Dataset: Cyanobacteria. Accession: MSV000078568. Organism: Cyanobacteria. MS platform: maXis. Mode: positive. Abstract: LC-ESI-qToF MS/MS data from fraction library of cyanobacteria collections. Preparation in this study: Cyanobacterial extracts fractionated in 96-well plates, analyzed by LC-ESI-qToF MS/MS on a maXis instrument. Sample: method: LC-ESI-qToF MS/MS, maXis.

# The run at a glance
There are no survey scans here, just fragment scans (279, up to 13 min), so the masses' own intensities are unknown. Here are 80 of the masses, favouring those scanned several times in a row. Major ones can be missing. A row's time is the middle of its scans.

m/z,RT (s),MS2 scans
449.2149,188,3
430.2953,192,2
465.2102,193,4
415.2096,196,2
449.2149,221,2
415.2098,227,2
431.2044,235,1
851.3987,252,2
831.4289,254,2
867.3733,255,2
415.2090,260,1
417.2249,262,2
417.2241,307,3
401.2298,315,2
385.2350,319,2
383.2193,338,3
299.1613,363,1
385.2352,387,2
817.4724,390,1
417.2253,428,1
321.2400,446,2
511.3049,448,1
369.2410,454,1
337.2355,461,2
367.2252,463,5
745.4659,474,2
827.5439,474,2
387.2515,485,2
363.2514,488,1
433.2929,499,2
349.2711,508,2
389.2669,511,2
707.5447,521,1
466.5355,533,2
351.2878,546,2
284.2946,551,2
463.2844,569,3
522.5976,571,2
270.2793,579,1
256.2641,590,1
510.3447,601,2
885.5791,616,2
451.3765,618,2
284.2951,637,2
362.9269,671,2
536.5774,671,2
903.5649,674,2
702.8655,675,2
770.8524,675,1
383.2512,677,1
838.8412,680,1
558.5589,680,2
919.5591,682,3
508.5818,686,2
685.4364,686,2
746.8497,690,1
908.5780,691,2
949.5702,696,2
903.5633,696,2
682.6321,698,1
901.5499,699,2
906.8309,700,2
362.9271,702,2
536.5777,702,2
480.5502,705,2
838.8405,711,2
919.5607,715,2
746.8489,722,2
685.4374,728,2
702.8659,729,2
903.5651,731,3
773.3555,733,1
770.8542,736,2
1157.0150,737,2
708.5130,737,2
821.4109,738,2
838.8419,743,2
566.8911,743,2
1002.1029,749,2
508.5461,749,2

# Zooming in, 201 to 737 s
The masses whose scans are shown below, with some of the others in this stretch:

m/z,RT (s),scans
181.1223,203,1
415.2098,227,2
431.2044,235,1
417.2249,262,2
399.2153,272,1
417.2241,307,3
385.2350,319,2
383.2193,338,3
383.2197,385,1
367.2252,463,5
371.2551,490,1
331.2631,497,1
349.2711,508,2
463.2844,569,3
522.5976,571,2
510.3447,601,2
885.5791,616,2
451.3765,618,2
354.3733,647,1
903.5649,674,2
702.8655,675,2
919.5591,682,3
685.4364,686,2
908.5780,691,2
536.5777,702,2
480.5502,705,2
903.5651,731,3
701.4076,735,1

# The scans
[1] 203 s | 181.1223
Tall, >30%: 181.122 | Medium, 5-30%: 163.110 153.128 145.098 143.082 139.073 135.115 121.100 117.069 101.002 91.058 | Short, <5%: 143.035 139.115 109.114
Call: Ion formula C11H17O2+; adduct and structure open.

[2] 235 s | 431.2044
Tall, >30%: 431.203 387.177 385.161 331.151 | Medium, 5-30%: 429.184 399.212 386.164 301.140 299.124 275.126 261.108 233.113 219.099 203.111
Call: Ion formula probably C22H32NaO7+. A better scan would help confirm this. (p = 0.66).
Peak formulas, by exact mass:
- 431.203: precursor
- 385.161: C20H26NaO6+ (loss of C2H6O)
- 301.140: C16H22NaO4+ (loss of C6H10O3)
- 299.124: C16H20NaO4+ (loss of C6H12O3)
- 261.108: C13H18NaO4+ (loss of C9H14O3)
- 233.113: C12H18NaO3+ (loss of C10H14O4)
- 219.099: C11H16NaO3+

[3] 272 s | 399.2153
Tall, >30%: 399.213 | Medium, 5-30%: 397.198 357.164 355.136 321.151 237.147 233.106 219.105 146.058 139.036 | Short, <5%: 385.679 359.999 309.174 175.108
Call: Ion formula probably C22H32NaO5+. A better scan would help confirm this.

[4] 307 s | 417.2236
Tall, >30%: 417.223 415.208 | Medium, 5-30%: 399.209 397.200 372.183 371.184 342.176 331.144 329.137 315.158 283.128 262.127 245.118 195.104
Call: Ion formula probably C22H34NaO6+. A better scan would help confirm this.

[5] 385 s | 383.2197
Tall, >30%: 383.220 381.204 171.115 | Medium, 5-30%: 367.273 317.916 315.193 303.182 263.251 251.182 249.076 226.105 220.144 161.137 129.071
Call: Ion formula C22H32NaO4+; adduct and structure open. A better scan would help confirm this.

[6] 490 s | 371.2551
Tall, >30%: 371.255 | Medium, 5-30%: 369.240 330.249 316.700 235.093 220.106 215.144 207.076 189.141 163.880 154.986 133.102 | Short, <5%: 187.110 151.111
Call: Ion formula probably C24H35O3+. A better scan would help confirm this.

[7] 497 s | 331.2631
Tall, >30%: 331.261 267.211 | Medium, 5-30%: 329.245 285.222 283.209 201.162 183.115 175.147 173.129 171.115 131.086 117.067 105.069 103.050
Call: Ion formula probably C22H35O2+.

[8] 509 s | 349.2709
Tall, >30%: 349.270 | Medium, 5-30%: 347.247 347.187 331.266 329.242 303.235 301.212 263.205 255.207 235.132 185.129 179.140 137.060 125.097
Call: Ion formula probably C22H37O3+. A better scan would help confirm this.

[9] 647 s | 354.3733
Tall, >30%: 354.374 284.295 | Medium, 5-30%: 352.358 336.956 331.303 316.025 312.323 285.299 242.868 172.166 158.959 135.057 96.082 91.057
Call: Ion formula probably C23H48NO+.

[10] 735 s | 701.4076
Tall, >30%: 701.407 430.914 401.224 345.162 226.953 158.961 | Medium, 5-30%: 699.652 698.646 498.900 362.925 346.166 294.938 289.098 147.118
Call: Ion formula probably C42H63KO4P+. Another ion of the same compound would help confirm this. Much of the strong signal is not assigned to this ion.

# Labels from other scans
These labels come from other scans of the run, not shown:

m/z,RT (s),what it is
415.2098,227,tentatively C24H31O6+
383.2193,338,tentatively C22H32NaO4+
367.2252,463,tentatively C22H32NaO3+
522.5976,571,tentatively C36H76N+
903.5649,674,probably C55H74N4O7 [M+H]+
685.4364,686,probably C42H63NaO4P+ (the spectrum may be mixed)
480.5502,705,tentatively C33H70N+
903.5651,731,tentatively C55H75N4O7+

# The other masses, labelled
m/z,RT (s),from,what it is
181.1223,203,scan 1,probably C11H17O2+
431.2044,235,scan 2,tentatively C22H32NaO7+
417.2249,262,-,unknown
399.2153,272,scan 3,tentatively C22H32NaO5+
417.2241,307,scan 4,tentatively C22H34NaO6+
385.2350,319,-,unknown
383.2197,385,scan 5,probably C22H32NaO4+
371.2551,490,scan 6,tentatively C24H35O3+
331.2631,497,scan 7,tentatively C22H35O2+
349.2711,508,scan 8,tentatively C22H37O3+
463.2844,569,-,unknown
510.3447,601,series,"probably a PEG-type polymer or detergent, in a series 44.026 Da apart in neutral mass"
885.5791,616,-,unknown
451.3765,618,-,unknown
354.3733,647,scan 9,tentatively C23H48NO+
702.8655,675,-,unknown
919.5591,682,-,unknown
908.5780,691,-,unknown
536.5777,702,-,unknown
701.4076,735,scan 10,tentatively C42H63KO4P+ (the spectrum may be mixed)